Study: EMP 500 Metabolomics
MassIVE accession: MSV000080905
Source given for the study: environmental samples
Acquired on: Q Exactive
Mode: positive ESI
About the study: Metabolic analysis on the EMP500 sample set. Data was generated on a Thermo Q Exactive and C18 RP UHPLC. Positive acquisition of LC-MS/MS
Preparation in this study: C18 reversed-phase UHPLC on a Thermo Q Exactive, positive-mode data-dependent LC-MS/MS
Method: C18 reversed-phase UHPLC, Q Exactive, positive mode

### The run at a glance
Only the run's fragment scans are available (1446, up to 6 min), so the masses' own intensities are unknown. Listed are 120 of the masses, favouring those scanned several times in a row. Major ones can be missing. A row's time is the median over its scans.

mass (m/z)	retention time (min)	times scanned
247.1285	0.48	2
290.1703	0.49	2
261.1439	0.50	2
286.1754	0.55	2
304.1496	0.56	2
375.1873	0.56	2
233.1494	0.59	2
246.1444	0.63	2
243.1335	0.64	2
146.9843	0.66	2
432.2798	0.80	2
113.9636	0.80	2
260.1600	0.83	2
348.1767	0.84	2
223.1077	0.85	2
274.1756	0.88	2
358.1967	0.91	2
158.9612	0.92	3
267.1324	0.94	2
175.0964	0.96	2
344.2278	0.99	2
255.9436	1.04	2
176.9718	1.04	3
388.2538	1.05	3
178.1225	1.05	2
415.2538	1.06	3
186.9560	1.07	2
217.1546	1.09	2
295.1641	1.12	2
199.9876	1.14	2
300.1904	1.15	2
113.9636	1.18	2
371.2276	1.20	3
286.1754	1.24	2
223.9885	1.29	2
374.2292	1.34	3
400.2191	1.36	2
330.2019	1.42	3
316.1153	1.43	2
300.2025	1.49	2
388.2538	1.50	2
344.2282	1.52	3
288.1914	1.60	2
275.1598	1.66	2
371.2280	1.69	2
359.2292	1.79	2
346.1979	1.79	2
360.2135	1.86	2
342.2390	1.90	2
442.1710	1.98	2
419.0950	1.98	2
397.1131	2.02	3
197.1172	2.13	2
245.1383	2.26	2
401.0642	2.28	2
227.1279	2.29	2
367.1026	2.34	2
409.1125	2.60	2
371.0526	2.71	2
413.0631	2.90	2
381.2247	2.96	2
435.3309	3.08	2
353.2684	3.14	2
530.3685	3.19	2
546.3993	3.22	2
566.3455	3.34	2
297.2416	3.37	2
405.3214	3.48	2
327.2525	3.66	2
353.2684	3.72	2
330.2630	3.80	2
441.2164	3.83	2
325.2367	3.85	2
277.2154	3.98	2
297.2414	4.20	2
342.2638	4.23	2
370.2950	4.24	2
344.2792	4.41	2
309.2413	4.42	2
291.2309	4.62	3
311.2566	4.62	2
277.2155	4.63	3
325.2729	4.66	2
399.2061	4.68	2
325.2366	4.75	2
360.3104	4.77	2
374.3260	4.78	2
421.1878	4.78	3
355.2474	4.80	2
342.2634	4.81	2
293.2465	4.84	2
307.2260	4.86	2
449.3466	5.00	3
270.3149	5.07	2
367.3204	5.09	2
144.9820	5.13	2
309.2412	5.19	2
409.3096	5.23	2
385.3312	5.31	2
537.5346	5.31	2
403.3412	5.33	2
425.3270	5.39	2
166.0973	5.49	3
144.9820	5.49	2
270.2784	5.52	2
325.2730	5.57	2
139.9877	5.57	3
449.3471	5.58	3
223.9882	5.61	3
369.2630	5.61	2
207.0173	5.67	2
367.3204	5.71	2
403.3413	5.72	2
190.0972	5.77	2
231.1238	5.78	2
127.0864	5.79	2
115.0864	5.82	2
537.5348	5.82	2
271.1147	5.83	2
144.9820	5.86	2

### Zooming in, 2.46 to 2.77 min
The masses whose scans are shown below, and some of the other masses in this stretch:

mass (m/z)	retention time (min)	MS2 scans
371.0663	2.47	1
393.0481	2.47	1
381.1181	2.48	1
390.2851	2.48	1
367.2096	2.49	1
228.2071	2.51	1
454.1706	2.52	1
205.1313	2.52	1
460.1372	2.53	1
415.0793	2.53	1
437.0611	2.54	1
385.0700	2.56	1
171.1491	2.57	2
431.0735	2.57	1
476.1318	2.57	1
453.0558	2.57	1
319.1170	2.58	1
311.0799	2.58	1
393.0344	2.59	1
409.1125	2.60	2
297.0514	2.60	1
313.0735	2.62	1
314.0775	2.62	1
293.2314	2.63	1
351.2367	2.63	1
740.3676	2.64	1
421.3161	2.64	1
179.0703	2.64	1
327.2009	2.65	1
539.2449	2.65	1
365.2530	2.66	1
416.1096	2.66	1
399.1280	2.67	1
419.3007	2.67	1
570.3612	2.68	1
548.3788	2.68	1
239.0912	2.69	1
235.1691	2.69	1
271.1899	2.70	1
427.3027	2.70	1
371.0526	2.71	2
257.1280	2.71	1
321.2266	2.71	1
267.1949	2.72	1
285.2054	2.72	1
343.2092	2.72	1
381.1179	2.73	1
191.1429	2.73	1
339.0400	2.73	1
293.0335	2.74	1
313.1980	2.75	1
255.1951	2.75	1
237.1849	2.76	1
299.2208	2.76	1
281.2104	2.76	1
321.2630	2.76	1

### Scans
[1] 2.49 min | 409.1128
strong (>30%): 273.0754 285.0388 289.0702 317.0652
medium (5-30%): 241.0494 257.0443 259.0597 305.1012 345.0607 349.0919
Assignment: Ion C19H21O10+, likely [M+H]+ of C19H20O10; structure open. Confidence 0.95.
Peak formulas, by exact mass:
  349.0919 C17H17O8+ (loss of C2H4O2)
  345.0607 C17H13O8+
  317.0652 C16H13O7+ (loss of C3H8O3)
  305.1012 C16H17O6+
  289.0702 C15H13O6+
  273.0754 C15H13O5+
  259.0597 C14H11O5+
  257.0443 C14H9O5+
  241.0494 C14H9O4+

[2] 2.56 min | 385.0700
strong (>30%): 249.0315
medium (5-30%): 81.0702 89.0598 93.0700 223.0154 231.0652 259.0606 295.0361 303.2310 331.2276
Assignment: By mass alone: 93.0700 C7H9+, 89.0598 C4H9O2+, 81.0702 C6H9+. Formula candidates: C15H17N2O8S+ 0.18.

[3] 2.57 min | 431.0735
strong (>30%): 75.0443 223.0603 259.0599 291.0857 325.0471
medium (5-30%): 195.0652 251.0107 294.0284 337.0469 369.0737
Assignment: Precursor loses C6H12O6 to 251.0107. By mass alone: 75.0443 C3H7O2+. Formula candidates: C18H20ClO10+ 0.18; C16H19N2O10S+ 0.13.

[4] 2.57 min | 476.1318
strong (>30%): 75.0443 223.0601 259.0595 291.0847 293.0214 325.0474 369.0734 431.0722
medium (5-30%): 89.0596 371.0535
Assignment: Reads as metal adduct ion. Confidence 0.56.

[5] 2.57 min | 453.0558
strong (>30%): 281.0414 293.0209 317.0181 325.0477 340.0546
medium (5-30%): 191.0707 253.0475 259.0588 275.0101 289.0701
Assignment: Formula candidates: C11H22N2O13PS+ 0.25.

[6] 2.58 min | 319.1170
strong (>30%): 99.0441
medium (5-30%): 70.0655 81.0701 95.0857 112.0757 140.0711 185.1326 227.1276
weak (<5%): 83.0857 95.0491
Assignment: Tentative composition C17H19O6+. Confidence 0.72.
Peak formulas, by exact mass:
  185.1326 C14H17+
  99.0441 C5H7O2+
  95.0857 C7H11+
  95.0491 C6H7O+
  83.0857 C6H11+
  81.0701 C6H9+

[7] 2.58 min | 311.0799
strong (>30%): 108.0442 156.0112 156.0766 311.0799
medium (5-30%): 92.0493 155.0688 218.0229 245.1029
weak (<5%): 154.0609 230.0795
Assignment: Putatively Sulfadimethoxine (C12H14N4O4S, [M+H]+): COc1cc(NS(=O)(=O)c2ccc(N)cc2)nc(OC)n1 The spectrum does not separate it from Sulfadoxine (COc1ncnc(NS(=O)(=O)c2ccc(N)cc2)c1OC). Belongs to Benzenoids > Benzene and substituted derivatives.
Peak formulas, by exact mass:
  311.0799 C12H15N4O4S+ precursor
  245.1029 C12H13N4O2+ (loss of H2O2S)
  218.0229 C6H8N3O4S+ (loss of C6H7N)
  156.0766 C6H10N3O2+
  156.0112 C6H6NO2S+
  154.0609 C6H8N3O2+
  108.0442 C6H6NO+
  92.0493 C6H6N+

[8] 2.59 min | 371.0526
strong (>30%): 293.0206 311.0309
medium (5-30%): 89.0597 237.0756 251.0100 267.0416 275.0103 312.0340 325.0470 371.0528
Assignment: Ion C16H16ClO8+, likely [M+H]+ of C16H15ClO8; structure open. Confidence 0.91.
Peak formulas, by exact mass:
  371.0528 C16H16ClO8+ precursor
  325.0470 C15H14ClO6+ (loss of CH2O2)
  311.0309 C14H12ClO6+ (loss of C2H4O2)
  293.0206 C14H10ClO5+ (loss of C2H6O3)
  275.0103 C14H8ClO4+
  267.0416 C13H12ClO4+
  251.0100 C12H8ClO4+
  237.0756 C12H13O5+
  89.0597 C4H9O2+

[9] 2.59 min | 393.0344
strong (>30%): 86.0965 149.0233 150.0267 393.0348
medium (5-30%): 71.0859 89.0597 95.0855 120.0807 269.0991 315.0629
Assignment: By mass alone: 120.0807 C8H10N+, 95.0855 C7H11+, 89.0597 C4H9O2+, 86.0965 C5H12N+, 71.0859 C5H11+. Formula candidates: C11H13N4O10S+ 0.13.

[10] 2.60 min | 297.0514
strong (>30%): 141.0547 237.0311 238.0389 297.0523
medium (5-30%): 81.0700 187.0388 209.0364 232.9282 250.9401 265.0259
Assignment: Tentative composition C14H14ClO5+. Confidence 0.83.
Chance of each structure for C14H13ClO5 [M+H]+:
  0.08 (6-chloro-2,4-dimethoxynaphthalen-1-yl) methyl carbonate, COC(=O)Oc1c(OC)cc(OC)c2cc(Cl)ccc12
  0.06 methyl 2-(6-chloro-7-methoxy-2-oxochromen-4-yl)propanoate, COC(=O)C(C)c1cc(=O)oc2cc(OC)c(Cl)cc12
  0.04 (7-chloro-3,4-dimethoxynaphthalen-1-yl) methyl carbonate, COC(=O)Oc1cc(OC)c(OC)c2ccc(Cl)cc12
  0.82 not listed
Peak formulas, by exact mass:
  297.0523 C14H14ClO5+ precursor
  265.0259 C13H10ClO4+ (loss of CH4O)
  238.0389 C12H11ClO3+•
  237.0311 C12H10ClO3+ (loss of C2H4O2)
  209.0364 C11H10ClO2+ (loss of C3H4O3)
  187.0388 C11H7O3+
  141.0547 C7H9O3+
  81.0700 C6H9+

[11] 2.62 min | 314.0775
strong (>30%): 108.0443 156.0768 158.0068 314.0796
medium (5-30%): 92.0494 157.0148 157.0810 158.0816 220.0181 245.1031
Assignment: Tentative composition C14H17ClNO5+. This ion alone may not settle the call.

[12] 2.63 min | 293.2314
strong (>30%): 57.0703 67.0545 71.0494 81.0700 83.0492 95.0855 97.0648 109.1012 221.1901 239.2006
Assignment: Ion C15H33O5+, likely [M+H]+ of C15H32O5; structure open. Confidence 0.98. Class: Fatty Acyls.
Peak formulas, by exact mass:
  239.2006 C15H27O2+ (loss of 3 H2O)
  221.1901 C15H25O+
  109.1012 C8H13+
  97.0648 C6H9O+
  95.0855 C7H11+
  83.0492 C5H7O+
  81.0700 C6H9+
  71.0494 C4H7O+
  67.0545 C5H7+
  57.0703 C4H9+

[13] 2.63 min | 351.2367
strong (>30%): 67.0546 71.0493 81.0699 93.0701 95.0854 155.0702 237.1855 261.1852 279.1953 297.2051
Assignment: Precursor loses 3 H2O to 297.2051. Formula candidates: C17H35O7+ 0.84. The first would be C17H34O7 as [M+H]+. Assuming C17H35O7+: assigned ions: 297.2051 C17H29O4+, 279.1953 C17H27O3+, 261.1852 C17H25O2+, 237.1855 C15H25O2+, 155.0702 C8H11O3+, 95.0854 C7H11+, 93.0701 C7H9+, 81.0699 C6H9+, 71.0493 C4H7O+, 67.0546 C5H7+.

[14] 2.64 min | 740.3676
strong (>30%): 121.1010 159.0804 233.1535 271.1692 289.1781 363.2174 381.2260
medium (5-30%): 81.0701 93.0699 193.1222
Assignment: By mass alone: 121.1010 C9H13+, 93.0699 C7H9+, 81.0701 C6H9+.

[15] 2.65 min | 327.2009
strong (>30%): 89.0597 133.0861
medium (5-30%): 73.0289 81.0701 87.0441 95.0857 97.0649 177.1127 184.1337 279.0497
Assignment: [M+H]+ of C14H30O8; probably heptaethylene glycol, OCCOCCOCCOCCOCCOCCOCCO or a near isomer. Confidence 0.77.
Chance of each structure for C14H30O8 [M+H]+:
  0.41 heptaethylene glycol, OCCOCCOCCOCCOCCOCCOCCO
  0.59 not listed
Peak formulas, by exact mass:
  177.1127 C8H17O4+
  133.0861 C6H13O3+
  97.0649 C6H9O+
  95.0857 C7H11+
  89.0597 C4H9O2+
  87.0441 C4H7O2+
  81.0701 C6H9+
  73.0289 C3H5O2+

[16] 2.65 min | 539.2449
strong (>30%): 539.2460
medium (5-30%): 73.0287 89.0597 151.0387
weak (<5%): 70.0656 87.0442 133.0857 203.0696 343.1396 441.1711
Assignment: By mass alone: 89.0597 C4H9O2+, 87.0442 C4H7O2+, 73.0287 C3H5O2+, 70.0656 C4H8N+.

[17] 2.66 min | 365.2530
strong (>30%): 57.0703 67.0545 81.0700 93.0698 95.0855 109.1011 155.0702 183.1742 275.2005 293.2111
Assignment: Formula candidates: C18H37O7+ 0.84. The first would be C18H36O7 as [M+H]+. Assuming C18H37O7+: assigned product ions: 293.2111 C18H29O3+, 275.2005 C18H27O2+, 183.1742 C12H23O+, 155.0702 C8H11O3+, 109.1011 C8H13+, 95.0855 C7H11+, 93.0698 C7H9+, 81.0700 C6H9+, 67.0545 C5H7+, 57.0703 C4H9+.

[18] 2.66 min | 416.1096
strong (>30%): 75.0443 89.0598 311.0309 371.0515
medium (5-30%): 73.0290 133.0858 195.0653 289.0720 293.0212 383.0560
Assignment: Precursor loses C2H7N to 371.0515. Formula candidates: C17H23NO9P+ 0.70. Assuming C17H23NO9P+: fragment formulas: 371.0515 C15H16O9P+, 311.0309 C13H12O7P+, 289.0720 C15H13O6+, 195.0653 C10H11O4+, 133.0858 C6H13O3+, 89.0598 C4H9O2+, 75.0443 C3H7O2+, 73.0290 C3H5O2+.

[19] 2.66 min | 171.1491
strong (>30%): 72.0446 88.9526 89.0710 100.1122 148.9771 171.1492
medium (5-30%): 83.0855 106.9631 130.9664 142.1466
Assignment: Ion C9H19N2O+, likely [M+H]+ of C9H18N2O; structure open. Confidence 0.90.
Chance of each structure for C9H18N2O [M+H]+:
  0.33 3-Cyclohexyl-1,1-dimethylurea, CN(C)C(=O)NC1CCCCC1
  0.04 1-Cyclohexyl-3-ethylurea, CCNC(=O)NC1CCCCC1
  0.63 not listed
Peak formulas, by exact mass:
  171.1492 C9H19N2O+ precursor
  100.1122 C6H14N+ (loss of C3H5NO)
  89.0710 C3H9N2O+ (loss of C6H10)
  83.0855 C6H11+ (loss of C3H8N2O)
  72.0446 C3H6NO+ (loss of C6H13N)

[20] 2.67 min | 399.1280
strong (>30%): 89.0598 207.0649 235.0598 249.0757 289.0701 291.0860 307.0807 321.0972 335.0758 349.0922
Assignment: By mass alone: 89.0598 C4H9O2+.

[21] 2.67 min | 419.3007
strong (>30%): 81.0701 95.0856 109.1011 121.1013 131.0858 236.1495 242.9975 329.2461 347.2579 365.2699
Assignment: Precursor loses 3 H2O to 365.2699. By mass alone: 131.0858 C10H11+, 121.1013 C9H13+, 109.1011 C8H13+, 95.0856 C7H11+, 81.0701 C6H9+. Formula candidates: C22H43O7+ 0.26.

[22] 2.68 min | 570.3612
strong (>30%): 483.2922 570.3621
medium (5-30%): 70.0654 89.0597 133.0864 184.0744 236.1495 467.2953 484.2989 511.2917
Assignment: Ion C28H53NNaO9+, likely [M+Na]+ of C28H53NO9; structure open. This ion alone may not settle the call. Confidence 0.90.
Peak formulas, by exact mass:
  570.3621 C28H53NNaO9+ precursor
  483.2922 C24H44NaO8+ (loss of C4H9NO)
  467.2953 C24H44NaO7+
  236.1495 C10H22NO5+
  133.0864 C6H13O3+
  89.0597 C4H9O2+
  70.0654 C4H8N+

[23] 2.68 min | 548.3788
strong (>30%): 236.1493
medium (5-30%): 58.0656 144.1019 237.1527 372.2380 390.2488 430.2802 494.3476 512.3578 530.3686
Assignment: Elutes with scan 22, and together they fit one molecule, C28H53NO9, as [M+Na]+ there and [M+H]+ here. The ion is then C28H54NO9+.
Peak formulas, by exact mass:
  530.3686 C28H52NO8+ (loss of H2O)
  512.3578 C28H50NO7+ (loss of 2 H2O)
  494.3476 C28H48NO6+ (loss of 3 H2O)
  430.2802 C22H40NO7+
  390.2488 C19H36NO7+
  372.2380 C19H34NO6+
  236.1493 C10H22NO5+
  144.1019 C7H14NO2+
  58.0656 C3H8N+

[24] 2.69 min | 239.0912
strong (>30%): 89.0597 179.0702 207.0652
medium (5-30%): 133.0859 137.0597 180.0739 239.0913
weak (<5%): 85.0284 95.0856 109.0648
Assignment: Ion C12H15O5+, likely [M+H]+ of C12H14O5; structure open. Confidence 0.96.
Peak formulas, by exact mass:
  239.0913 C12H15O5+ precursor
  207.0652 C11H11O4+ (loss of CH4O)
  179.0702 C10H11O3+ (loss of C2H4O2)
  137.0597 C8H9O2+
  89.0597 C4H9O2+

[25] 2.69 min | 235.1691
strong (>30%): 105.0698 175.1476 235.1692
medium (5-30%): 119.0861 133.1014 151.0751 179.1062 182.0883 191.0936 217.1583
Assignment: The ion is C15H23O2+. Confidence 1.00.
Peak formulas, by exact mass:
  235.1692 C15H23O2+ precursor
  217.1583 C15H21O+ (loss of H2O)
  179.1062 C11H15O2+ (loss of C4H8)
  175.1476 C13H19+ (loss of C2H4O2)
  151.0751 C9H11O2+ (loss of C6H12)
  133.1014 C10H13+
  119.0861 C9H11+
  105.0698 C8H9+

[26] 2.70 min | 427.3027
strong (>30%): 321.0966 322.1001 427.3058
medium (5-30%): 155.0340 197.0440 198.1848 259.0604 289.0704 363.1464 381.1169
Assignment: Tentative composition C22H44NaO6+. This ion alone may not settle the call. Some main peaks are unassigned, so the spectrum may be mixed.

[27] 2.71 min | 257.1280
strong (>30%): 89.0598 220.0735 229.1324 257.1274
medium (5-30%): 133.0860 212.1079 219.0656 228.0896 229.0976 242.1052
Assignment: Tentative composition C15H17N2O2+. Confidence 0.70.
Peak formulas, by exact mass:
  257.1274 C15H17N2O2+ precursor
  242.1052 C14H14N2O2+•
  229.1324 C14H17N2O+ (loss of CO)
  229.0976 C13H13N2O2+ (loss of C2H4)
  228.0896 C13H12N2O2+•
  212.1079 C14H14NO+ (loss of CH3NO)

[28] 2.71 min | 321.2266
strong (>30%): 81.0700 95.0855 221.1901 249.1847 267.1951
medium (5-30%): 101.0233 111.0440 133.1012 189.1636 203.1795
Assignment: Ion C16H33O6+, likely [M+H]+ of C16H32O6; structure open. Confidence 0.99.
Peak formulas, by exact mass:
  267.1951 C16H27O3+ (loss of 3 H2O)
  249.1847 C16H25O2+
  221.1901 C15H25O+
  203.1795 C15H23+
  189.1636 C14H21+
  133.1012 C10H13+
  111.0440 C6H7O2+
  101.0233 C4H5O3+
  95.0855 C7H11+
  81.0700 C6H9+

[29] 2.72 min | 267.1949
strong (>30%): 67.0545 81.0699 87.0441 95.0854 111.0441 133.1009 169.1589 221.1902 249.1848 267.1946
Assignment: The ion is C16H27O3+. Confidence 0.99.
Peak formulas, by exact mass:
  267.1946 C16H27O3+ precursor
  249.1848 C16H25O2+ (loss of H2O)
  221.1902 C15H25O+ (loss of CH2O2)
  169.1589 C11H21O+ (loss of C5H6O2)
  133.1009 C10H13+
  111.0441 C6H7O2+
  95.0854 C7H11+
  87.0441 C4H7O2+
  81.0699 C6H9+
  67.0545 C5H7+

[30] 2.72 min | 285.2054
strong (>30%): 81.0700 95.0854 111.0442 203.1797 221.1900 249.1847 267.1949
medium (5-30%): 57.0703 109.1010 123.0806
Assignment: Appears at about the same time as scan 28, and together they fit one molecule, C16H32O6, as [M+H]+ there and [M+H-2H2O]+ here. The ion is then C16H29O4+.
Peak formulas, by exact mass:
  267.1949 C16H27O3+ (loss of H2O)
  249.1847 C16H25O2+ (loss of 2 H2O)
  221.1900 C15H25O+ (loss of CH2O2 + H2O)
  203.1797 C15H23+
  123.0806 C8H11O+
  111.0442 C6H7O2+
  109.1010 C8H13+
  95.0854 C7H11+
  81.0700 C6H9+
  57.0703 C4H9+

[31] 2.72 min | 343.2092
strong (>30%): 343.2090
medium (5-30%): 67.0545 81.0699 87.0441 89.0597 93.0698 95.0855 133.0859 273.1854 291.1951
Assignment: Elutes with scan 28, and the two masses fit one molecule, C16H32O6, as [M+H]+ there and [M+Na]+ here. From this scan alone: By mass alone: 95.0855 C7H11+, 93.0698 C7H9+, 89.0597 C4H9O2+, 87.0441 C4H7O2+, 81.0699 C6H9+, 67.0545 C5H7+. Formula candidates: C18H31O6+ 0.37. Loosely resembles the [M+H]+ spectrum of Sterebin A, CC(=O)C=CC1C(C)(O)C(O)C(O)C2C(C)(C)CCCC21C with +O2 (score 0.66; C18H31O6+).

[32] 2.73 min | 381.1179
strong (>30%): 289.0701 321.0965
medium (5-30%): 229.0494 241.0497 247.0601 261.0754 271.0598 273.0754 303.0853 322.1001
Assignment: Ion C18H21O9+, likely [M+H]+ of C18H20O9; structure open. Confidence 0.87.
Peak formulas, by exact mass:
  321.0965 C16H17O7+ (loss of C2H4O2)
  303.0853 C16H15O6+ (loss of C2H6O3)
  289.0701 C15H13O6+ (loss of C3H8O3)
  273.0754 C15H13O5+
  271.0598 C15H11O5+
  261.0754 C14H13O5+
  247.0601 C13H11O5+
  229.0494 C13H9O4+

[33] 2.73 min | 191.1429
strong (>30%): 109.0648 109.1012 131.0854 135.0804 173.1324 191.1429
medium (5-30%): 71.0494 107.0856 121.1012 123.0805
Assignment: The ion is C13H19O+. Confidence 1.00.
Chance of each structure for C13H18O [M+H]+:
  0.23 4-(2,6,6-trimethylcyclohex-2-en-1-ylidene)but-3-en-2-one, CC(=O)C=C=C1C(C)=CCCC1(C)C
  0.08 4-(6,6-dimethyl-2-bicyclo[3.1.1]hept-2-enyl)but-3-en-2-one, CC(=O)C=CC1=CCC2CC1C2(C)C
  0.69 not listed
Peak formulas, by exact mass:
  191.1429 C13H19O+ precursor
  173.1324 C13H17+ (loss of H2O)
  135.0804 C9H11O+ (loss of C4H8)
  131.0854 C10H11+ (loss of C3H8O)
  123.0805 C8H11O+ (loss of C5H8)
  121.1012 C9H13+ (loss of C4H6O)
  109.1012 C8H13+ (loss of C5H6O)
  109.0648 C7H9O+ (loss of C6H10)
  107.0856 C8H11+ (loss of C5H8O)
  71.0494 C4H7O+

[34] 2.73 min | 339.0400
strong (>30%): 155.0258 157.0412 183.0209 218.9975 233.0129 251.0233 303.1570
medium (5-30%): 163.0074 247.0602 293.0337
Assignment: Precursor loses C6H8O6 to 163.0074.

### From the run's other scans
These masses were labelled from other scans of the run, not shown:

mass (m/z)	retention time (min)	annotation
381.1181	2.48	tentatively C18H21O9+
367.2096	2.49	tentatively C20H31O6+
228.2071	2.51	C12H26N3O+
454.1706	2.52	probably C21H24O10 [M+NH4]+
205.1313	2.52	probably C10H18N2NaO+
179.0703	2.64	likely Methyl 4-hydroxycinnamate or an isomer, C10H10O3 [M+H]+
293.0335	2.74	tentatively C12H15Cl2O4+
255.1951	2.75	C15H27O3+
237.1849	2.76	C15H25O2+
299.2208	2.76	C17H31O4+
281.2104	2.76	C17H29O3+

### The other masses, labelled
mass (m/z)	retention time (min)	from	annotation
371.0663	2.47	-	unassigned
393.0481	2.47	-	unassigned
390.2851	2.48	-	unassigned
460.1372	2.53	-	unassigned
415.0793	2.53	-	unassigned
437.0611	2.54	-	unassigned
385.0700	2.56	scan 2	unassigned
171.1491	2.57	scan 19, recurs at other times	probably C9H18N2O [M+H]+ (perhaps background, or a peak's tail)
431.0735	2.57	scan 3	unassigned
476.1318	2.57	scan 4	probably a metal adduct ion
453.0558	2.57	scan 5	unassigned
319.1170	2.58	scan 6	tentatively C17H19O6+
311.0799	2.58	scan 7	putatively Sulfadimethoxine or an isomer, C12H14N4O4S [M+H]+, often an added standard
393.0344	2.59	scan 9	unassigned
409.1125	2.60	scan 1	probably C19H20O10 [M+H]+
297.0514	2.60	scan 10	tentatively C14H14ClO5+
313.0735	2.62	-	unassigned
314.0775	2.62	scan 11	tentatively C14H17ClNO5+
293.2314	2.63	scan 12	probably C15H32O5 [M+H]+
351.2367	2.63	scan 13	unassigned
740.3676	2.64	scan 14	unassigned
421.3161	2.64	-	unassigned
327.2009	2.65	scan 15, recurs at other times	likely heptaethylene glycol or an isomer, C14H30O8 [M+H]+, usually a lab contaminant (perhaps background, or a peak's tail)
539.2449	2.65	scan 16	unassigned
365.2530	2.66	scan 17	unassigned
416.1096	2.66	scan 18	unassigned
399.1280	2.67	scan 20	unassigned
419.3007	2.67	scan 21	unassigned
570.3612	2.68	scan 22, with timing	probably [M+Na]+ of the molecule that gives 548.3788 (C28H53NO9)
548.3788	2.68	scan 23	probably C28H53NO9 [M+H]+
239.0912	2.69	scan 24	probably C12H14O5 [M+H]+
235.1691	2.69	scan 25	C15H23O2+
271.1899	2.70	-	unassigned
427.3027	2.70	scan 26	tentatively C22H44NaO6+ (the spectrum may be mixed)
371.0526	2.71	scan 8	probably C16H15ClO8 [M+H]+
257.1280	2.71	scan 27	tentatively C15H17N2O2+
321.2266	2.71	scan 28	probably C16H32O6 [M+H]+
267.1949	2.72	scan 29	C16H27O3+
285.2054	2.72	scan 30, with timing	probably [M+H-2H2O]+ of the molecule that gives 321.2266 (C16H32O6)
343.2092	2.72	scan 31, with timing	probably [M+Na]+ of the molecule that gives 321.2266 (C16H32O6)
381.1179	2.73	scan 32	probably C18H20O9 [M+H]+
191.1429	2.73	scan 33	C13H19O+
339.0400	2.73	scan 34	unassigned
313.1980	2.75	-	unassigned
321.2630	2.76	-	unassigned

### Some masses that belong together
- At 2.68 min, 2 masses probably come from one molecule, C28H53NO9: 548.3788 [M+H]+ and 570.3612 [M+Na]+.
- At 2.71 min, 3 masses probably come from one molecule, C16H32O6: 321.2266 [M+H]+, 343.2092 [M+Na]+ and 285.2054 [M+H-2H2O]+.